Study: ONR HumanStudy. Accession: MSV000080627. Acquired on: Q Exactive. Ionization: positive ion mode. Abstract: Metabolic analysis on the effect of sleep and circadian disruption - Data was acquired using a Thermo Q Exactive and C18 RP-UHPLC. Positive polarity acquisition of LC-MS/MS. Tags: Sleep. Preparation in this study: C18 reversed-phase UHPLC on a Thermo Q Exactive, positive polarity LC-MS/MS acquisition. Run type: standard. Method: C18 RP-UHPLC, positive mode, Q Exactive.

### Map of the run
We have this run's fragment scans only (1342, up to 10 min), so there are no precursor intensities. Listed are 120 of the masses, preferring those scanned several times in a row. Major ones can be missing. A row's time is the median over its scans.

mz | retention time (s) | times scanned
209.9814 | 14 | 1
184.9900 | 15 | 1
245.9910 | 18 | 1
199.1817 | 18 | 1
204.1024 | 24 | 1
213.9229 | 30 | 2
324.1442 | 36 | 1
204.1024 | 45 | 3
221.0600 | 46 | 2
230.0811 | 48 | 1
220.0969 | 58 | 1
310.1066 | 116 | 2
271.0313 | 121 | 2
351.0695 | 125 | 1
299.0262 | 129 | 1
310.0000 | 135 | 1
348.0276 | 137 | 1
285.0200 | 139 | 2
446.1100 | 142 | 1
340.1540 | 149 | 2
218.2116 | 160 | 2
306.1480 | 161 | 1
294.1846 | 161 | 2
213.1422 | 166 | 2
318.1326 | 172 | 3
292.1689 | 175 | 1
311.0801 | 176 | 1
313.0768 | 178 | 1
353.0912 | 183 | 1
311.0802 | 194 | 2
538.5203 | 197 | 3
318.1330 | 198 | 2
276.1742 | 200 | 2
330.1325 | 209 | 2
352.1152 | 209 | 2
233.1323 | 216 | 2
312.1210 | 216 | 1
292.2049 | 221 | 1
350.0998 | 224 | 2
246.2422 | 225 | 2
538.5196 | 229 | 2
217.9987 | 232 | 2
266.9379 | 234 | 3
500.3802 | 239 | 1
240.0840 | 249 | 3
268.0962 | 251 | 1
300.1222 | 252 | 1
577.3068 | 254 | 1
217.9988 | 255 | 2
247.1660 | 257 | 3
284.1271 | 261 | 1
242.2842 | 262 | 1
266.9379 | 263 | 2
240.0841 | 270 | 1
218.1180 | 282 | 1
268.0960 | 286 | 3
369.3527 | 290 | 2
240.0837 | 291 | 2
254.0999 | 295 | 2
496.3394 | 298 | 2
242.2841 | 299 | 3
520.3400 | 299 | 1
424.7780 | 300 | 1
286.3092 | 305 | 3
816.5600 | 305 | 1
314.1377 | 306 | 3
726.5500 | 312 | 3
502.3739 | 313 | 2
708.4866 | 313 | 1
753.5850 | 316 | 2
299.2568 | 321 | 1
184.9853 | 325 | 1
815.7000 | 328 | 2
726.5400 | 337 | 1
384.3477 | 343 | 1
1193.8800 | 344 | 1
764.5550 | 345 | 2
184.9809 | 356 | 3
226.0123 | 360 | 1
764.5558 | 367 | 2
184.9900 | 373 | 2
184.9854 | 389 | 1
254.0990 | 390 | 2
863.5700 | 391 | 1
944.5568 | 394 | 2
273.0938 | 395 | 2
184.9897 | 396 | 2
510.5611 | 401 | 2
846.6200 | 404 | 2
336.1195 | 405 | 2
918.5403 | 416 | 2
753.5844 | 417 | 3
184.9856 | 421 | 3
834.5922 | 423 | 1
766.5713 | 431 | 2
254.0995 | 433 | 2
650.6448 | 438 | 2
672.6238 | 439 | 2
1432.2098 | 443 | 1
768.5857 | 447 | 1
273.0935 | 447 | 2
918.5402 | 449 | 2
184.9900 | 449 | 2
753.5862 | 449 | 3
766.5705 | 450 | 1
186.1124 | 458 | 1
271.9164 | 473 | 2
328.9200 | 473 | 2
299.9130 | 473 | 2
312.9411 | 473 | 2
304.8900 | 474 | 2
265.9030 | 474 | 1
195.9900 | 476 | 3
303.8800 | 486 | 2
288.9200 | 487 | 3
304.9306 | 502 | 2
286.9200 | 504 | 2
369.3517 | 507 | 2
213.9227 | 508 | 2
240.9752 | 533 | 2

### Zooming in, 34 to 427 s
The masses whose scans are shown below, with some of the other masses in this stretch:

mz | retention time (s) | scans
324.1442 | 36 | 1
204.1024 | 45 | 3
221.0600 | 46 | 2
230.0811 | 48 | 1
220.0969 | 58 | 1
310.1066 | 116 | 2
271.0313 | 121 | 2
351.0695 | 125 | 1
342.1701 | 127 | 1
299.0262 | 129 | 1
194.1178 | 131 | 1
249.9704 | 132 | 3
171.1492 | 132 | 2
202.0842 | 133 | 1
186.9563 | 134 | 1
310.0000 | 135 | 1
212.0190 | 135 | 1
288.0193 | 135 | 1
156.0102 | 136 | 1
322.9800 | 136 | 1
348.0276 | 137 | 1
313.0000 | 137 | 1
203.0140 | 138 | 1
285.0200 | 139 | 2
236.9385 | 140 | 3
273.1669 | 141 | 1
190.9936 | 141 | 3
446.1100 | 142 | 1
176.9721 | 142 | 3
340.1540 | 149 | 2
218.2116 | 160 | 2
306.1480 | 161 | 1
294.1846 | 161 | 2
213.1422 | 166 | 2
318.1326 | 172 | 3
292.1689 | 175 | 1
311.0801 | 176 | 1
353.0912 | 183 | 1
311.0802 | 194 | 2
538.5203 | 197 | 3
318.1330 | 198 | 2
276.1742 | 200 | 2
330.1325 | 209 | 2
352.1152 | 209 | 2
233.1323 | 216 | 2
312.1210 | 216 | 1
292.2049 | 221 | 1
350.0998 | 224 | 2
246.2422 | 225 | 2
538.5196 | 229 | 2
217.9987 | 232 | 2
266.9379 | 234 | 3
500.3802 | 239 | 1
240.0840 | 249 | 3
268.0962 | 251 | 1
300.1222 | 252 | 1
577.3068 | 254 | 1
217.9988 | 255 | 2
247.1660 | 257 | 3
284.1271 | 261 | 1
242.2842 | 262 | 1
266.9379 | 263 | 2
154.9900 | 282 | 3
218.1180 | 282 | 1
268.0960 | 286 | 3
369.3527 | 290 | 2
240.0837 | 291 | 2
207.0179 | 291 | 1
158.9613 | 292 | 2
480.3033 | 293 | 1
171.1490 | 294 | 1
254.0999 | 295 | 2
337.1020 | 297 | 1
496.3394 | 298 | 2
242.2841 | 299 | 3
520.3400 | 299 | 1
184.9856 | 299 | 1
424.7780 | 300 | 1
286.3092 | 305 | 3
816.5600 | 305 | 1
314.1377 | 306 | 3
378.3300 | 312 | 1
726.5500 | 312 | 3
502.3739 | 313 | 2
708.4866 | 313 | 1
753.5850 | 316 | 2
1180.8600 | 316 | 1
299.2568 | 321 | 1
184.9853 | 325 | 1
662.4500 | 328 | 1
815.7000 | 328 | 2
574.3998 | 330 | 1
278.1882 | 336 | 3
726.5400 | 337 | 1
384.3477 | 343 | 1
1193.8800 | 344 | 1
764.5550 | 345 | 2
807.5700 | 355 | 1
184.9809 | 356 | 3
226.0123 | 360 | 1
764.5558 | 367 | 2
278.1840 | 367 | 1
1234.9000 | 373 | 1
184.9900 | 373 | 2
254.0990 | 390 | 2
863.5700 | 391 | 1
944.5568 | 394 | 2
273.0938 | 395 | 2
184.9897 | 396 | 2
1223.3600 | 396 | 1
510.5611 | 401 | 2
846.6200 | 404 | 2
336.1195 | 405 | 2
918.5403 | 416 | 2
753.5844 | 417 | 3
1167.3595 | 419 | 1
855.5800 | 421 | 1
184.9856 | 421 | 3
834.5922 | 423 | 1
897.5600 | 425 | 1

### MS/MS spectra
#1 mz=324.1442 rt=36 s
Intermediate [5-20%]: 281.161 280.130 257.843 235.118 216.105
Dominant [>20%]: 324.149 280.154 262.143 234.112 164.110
Best ion formula, uncertain: C16H22NO6+.
Peak formulas, by exact mass:
234.112: C13H16NO3+ loss of C3H6O3
262.143: C15H20NO3+ loss of CH2O3
280.154: C15H22NO4+ loss of CO2

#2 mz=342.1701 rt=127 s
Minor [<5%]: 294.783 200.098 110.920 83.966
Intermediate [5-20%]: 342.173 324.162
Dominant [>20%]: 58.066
Best ion formula, uncertain: C20H24NO4+.
Peak formulas, by exact mass:
58.066: C3H8N+
342.173: C20H24NO4+ (precursor)

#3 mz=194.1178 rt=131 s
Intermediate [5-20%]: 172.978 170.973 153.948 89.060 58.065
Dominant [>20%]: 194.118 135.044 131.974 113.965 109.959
Best ion formula, uncertain: C11H16NO2+.

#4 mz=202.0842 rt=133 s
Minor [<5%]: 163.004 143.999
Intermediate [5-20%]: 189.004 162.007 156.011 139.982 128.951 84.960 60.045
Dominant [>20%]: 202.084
Composition C10H13NNaO2+; not identified further. This ion alone may not settle the call.

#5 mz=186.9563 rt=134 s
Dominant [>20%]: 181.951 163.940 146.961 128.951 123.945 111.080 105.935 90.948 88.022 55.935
Reads as inorganic or metal-containing ion.

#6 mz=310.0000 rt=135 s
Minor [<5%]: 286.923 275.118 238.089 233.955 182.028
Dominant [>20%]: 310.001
Composition C10H10ClN3NaO3S+; not identified further. This ion alone may not settle the call.

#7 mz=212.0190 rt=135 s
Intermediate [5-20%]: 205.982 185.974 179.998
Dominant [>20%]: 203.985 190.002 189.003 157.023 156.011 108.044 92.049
Probably not a sample metabolite as such: iron adduct ion, FeC8H14NS+.

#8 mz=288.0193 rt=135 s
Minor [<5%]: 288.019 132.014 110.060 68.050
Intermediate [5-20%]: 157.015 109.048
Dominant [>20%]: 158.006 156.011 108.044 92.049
Tentatively Cc1onc(NS(=O)(=O)c2ccc(N)cc2)c1Cl (C10H10ClN3O3S, [M+H]+).
Possible structures for C10H10ClN3O3S [M+H]+ (probability):
Cc1onc(NS(=O)(=O)c2ccc(N)cc2)c1Cl 67%
other 33%
Peak formulas, by exact mass:
68.050: C4H6N+
92.049: C6H6N+
108.044: C6H6NO+
156.011: C6H6NO2S+
288.019: C10H11ClN3O3S+ (precursor)

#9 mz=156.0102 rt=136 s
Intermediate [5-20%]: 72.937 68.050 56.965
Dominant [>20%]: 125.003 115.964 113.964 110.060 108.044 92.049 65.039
Ion C6H6NO2S+, likely [M+H]+ of C6H5NO2S; structure open.
Peak formulas, by exact mass:
65.039: C5H5+ loss of CHNO2S
68.050: C4H6N+ loss of C2O2S
92.049: C6H6N+ loss of O2S
108.044: C6H6NO+ loss of OS
113.964: C3NO2S+ loss of C3H6

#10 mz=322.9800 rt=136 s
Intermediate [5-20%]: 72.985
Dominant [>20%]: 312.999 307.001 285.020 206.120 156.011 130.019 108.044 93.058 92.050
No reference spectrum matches. No confident formula.

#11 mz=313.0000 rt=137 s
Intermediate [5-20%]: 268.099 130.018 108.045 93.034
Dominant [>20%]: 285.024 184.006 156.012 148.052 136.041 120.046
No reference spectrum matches. No confident formula.

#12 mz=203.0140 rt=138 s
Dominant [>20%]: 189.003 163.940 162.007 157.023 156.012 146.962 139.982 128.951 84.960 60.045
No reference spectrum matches. No confident formula.

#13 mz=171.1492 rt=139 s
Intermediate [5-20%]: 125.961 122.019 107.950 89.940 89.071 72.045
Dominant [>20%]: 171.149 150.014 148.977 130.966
Best ion formula, uncertain: C9H19N2O+. Much of the strong signal is not assigned to this ion.

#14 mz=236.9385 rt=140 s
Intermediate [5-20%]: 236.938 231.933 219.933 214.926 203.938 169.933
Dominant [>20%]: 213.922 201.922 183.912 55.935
Reads as inorganic or metal-containing ion.

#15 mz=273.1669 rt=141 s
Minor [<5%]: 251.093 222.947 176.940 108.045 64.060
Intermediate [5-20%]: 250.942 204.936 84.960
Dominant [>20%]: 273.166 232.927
Reads as inorganic or metal-containing ion.

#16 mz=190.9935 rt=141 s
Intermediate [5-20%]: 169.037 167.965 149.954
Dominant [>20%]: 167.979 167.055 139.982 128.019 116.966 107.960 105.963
Reads as inorganic or metal-containing ion.

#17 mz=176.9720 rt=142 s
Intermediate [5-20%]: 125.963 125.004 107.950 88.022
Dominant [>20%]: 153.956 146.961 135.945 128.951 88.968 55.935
Reads as inorganic or metal-containing ion.

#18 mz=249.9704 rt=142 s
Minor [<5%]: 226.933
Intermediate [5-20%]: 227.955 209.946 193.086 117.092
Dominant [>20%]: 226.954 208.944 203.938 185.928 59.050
Reads as inorganic or metal-containing ion.

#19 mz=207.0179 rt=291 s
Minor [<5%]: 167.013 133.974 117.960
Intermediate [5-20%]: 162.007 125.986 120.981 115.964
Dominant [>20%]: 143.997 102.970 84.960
Reads as inorganic or metal-containing ion.

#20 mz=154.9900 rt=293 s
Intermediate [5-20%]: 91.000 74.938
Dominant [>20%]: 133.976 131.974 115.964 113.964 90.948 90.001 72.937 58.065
Reads as inorganic or metal-containing ion.

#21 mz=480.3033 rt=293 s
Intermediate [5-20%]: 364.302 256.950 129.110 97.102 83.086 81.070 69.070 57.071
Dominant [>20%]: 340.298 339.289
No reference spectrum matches. Tentative formulas, best first: C23H43N3NaO6+ 0.11.

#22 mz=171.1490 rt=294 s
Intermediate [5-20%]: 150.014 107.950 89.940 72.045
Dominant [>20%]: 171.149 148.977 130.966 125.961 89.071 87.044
Best ion formula, uncertain: C9H19N2O+. Much of the strong signal is not assigned to this ion.

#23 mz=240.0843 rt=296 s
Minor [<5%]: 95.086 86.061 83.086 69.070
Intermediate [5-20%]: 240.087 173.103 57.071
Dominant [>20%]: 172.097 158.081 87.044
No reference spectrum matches. No confident formula.

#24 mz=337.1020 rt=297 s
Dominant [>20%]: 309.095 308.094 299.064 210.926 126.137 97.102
Best ion formula, uncertain: C27H13+. May be an in-source fragment.

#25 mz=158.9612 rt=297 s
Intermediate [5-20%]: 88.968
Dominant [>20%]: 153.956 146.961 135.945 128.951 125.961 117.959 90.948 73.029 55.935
Reads as inorganic or metal-containing ion.

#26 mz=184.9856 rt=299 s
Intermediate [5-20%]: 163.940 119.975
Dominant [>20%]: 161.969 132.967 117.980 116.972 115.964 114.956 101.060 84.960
Reads as inorganic or metal-containing ion.

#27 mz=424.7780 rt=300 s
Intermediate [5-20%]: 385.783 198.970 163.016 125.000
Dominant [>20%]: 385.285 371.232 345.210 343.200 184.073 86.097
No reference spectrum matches. No confident formula.

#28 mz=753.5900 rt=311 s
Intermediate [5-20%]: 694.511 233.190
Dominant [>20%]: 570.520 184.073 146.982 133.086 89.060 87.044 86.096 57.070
Probably SM 36:1;O2, C41H83N2O6P, as [M+Na]+. This scan alone may not settle the call.
Peak formulas, by exact mass:
57.070: C4H9+
86.096: C5H12N+
87.044: C4H7O2+
146.982: C2H5NaO4P+
233.190: C16H25O+
570.520: C36H69NNaO2+
694.511: C38H74NNaO6P+ loss of C3H9N

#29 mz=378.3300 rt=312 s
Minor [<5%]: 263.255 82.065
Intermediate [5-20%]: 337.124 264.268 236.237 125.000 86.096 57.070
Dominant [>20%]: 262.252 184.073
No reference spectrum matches. No confident formula.

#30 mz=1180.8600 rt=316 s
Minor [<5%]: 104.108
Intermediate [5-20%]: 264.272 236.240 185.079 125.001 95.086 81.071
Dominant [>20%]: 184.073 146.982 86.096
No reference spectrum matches. No confident formula.

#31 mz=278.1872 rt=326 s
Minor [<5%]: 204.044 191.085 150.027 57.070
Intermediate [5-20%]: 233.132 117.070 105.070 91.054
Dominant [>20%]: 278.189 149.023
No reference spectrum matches. No confident formula.

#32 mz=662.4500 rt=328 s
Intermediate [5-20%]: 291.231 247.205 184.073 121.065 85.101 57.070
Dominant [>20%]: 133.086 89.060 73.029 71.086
Ion C34H64NO11+, likely [M+NH4]+ of C34H60O11; structure open.
Possible structures for C34H60O11 [M+NH4]+ (probability):
CCCCCCCCCc1ccc(OCCOCCOCCOCCOCCOCCOCCOCCOCCOC=O)cc1 (in silico) 18%
CCCCCCCCCc1ccc(OCCOCCOCCOCCOCCOCCOCCOCCOCCC(=O)O)cc1 4%
other 78%
Peak formulas, by exact mass:
57.070: C4H9+
71.086: C5H11+
73.029: C3H5O2+
85.101: C6H13+
89.060: C4H9O2+
121.065: C8H9O+
133.086: C6H13O3+
247.205: C17H27O+
291.231: C19H31O2+

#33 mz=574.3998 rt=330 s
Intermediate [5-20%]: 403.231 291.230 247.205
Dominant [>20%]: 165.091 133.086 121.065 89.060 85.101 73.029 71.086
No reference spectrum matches. No confident formula.

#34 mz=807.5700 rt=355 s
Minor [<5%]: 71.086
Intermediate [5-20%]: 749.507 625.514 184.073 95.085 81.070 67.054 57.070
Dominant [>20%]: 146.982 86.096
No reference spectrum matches. No confident formula.

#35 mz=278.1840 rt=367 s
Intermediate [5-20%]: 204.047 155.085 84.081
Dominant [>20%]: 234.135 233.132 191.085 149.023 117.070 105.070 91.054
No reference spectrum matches. No confident formula.

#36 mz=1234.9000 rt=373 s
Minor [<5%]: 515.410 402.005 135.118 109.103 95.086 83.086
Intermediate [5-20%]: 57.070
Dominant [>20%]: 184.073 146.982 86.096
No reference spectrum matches. No confident formula.

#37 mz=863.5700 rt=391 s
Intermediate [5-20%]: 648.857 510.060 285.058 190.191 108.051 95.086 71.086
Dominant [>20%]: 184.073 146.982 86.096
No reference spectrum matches. No confident formula.

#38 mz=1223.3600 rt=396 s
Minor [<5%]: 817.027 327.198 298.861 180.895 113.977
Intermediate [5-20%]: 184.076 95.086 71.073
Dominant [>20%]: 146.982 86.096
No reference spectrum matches. No confident formula.

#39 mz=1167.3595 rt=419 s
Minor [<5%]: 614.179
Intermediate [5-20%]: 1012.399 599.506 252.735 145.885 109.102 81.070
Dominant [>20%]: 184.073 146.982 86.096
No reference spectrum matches. No confident formula.

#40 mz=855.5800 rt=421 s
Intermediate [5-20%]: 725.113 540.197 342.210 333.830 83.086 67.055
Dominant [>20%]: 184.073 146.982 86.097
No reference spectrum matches. No confident formula.

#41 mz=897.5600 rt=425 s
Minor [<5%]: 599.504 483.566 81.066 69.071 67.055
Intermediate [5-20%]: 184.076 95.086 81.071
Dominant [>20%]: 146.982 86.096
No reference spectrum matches. No confident formula.

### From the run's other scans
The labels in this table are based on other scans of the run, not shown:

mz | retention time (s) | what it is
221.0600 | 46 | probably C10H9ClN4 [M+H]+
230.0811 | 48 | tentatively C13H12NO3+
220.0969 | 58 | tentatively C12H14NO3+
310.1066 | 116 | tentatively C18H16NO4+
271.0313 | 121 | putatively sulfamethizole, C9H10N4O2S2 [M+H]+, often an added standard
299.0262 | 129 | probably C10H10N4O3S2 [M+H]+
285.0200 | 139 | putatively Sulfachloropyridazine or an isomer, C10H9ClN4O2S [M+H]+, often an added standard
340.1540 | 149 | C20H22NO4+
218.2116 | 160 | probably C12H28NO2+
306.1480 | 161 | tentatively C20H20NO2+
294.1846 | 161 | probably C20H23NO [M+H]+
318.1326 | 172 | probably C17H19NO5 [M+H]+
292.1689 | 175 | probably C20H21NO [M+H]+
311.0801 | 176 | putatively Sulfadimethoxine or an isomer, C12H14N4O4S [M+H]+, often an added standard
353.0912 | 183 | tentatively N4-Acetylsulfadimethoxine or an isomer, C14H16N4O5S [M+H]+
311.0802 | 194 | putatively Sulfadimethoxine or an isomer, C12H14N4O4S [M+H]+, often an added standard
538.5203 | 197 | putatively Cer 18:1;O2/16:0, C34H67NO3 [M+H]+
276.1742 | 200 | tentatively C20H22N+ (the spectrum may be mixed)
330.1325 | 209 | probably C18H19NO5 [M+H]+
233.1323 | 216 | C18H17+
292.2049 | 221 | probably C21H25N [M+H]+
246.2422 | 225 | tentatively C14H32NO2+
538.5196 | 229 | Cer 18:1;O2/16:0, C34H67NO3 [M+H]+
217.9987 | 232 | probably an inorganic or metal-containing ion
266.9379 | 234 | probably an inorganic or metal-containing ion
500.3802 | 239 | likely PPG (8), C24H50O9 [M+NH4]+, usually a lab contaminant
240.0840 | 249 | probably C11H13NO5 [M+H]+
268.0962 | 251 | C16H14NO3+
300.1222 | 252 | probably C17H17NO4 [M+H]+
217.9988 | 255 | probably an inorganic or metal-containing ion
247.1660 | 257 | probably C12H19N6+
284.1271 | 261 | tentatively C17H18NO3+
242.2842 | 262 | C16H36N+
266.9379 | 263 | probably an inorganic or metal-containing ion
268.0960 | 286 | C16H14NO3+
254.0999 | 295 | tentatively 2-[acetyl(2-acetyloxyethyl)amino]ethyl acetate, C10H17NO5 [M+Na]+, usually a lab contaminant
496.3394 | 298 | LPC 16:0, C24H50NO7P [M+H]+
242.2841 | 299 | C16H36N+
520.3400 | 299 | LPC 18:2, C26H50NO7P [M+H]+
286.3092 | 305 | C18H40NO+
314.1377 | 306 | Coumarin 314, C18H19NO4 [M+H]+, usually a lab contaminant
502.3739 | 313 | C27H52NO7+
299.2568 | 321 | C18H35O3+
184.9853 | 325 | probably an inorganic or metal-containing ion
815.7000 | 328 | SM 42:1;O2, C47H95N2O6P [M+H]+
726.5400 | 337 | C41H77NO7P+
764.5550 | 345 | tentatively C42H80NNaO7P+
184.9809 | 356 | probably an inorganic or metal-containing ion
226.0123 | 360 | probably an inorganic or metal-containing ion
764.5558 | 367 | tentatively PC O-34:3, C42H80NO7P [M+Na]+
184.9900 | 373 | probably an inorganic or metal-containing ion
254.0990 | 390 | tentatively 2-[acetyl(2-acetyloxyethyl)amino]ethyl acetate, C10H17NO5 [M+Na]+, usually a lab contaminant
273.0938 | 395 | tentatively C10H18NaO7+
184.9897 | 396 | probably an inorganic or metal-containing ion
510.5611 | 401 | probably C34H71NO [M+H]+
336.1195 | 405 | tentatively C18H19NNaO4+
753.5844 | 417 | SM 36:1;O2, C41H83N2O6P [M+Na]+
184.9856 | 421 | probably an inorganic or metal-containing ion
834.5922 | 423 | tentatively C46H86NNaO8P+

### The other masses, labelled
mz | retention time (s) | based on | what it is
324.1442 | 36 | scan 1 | tentatively C16H22NO6+
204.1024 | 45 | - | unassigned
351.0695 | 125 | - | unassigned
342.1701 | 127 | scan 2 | tentatively C20H24NO4+
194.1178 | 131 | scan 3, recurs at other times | tentatively C11H16NO2+ (perhaps background, or a peak's tail)
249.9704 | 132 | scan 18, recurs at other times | probably an inorganic or metal-containing ion (perhaps background, or a peak's tail)
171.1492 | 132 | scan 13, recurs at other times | tentatively C9H19N2O+ (the spectrum may be mixed) (perhaps background, or a peak's tail)
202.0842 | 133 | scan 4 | probably C10H13NNaO2+
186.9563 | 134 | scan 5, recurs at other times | probably an inorganic or metal-containing ion (perhaps background, or a peak's tail)
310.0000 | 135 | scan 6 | probably C10H10ClN3NaO3S+
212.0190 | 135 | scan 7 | probably an iron adduct ion
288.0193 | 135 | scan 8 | tentatively Cc1onc(NS(=O)(=O)c2ccc(N)cc2)c1Cl, C10H10ClN3O3S [M+H]+, often an added standard
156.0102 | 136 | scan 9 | probably C6H5NO2S [M+H]+
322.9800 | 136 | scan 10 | unassigned
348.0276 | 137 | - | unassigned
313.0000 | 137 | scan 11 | unassigned
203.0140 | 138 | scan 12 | unassigned
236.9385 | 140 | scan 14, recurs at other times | probably an inorganic or metal-containing ion (perhaps background, or a peak's tail)
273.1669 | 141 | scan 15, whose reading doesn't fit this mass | unassigned
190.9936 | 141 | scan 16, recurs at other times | probably an inorganic or metal-containing ion (perhaps background, or a peak's tail)
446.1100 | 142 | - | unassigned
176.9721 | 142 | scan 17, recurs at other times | probably an inorganic or metal-containing ion (perhaps background, or a peak's tail)
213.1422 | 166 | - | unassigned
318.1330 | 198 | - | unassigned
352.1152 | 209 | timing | probably [M+Na]+ of the molecule that gives 330.1325 (C18H19NO5)
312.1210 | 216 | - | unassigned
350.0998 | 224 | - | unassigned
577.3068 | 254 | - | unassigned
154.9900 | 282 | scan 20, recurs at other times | probably an inorganic or metal-containing ion (perhaps background, or a peak's tail)
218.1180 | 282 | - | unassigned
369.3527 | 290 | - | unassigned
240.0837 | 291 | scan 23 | unassigned
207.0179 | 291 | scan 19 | probably an inorganic or metal-containing ion
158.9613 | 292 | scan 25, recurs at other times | probably an inorganic or metal-containing ion (perhaps background, or a peak's tail)
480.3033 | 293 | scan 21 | unassigned
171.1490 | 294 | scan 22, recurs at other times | tentatively C9H19N2O+ (the spectrum may be mixed) (perhaps background, or a peak's tail)
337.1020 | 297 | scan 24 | tentatively C27H13+
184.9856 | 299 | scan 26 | probably an inorganic or metal-containing ion
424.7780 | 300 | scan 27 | unassigned
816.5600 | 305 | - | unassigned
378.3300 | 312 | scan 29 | unassigned
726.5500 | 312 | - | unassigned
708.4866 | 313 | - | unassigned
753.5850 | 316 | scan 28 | likely SM 36:1;O2, C41H83N2O6P [M+Na]+
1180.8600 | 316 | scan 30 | unassigned
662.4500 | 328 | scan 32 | probably C34H60O11 [M+NH4]+
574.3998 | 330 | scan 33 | unassigned
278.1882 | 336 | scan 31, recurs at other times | unassigned (perhaps background, or a peak's tail)
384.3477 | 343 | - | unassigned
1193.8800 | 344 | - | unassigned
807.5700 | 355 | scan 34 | unassigned
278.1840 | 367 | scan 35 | unassigned
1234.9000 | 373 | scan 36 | unassigned
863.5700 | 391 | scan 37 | unassigned
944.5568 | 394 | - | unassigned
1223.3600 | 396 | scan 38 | unassigned
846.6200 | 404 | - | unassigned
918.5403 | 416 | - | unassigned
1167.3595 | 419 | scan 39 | unassigned
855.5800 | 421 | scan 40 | unassigned
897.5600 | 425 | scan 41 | unassigned

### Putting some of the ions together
- At 209 s, 2 masses probably come from one molecule, C18H19NO5: 330.1325 [M+H]+ and 352.1152 [M+Na]+.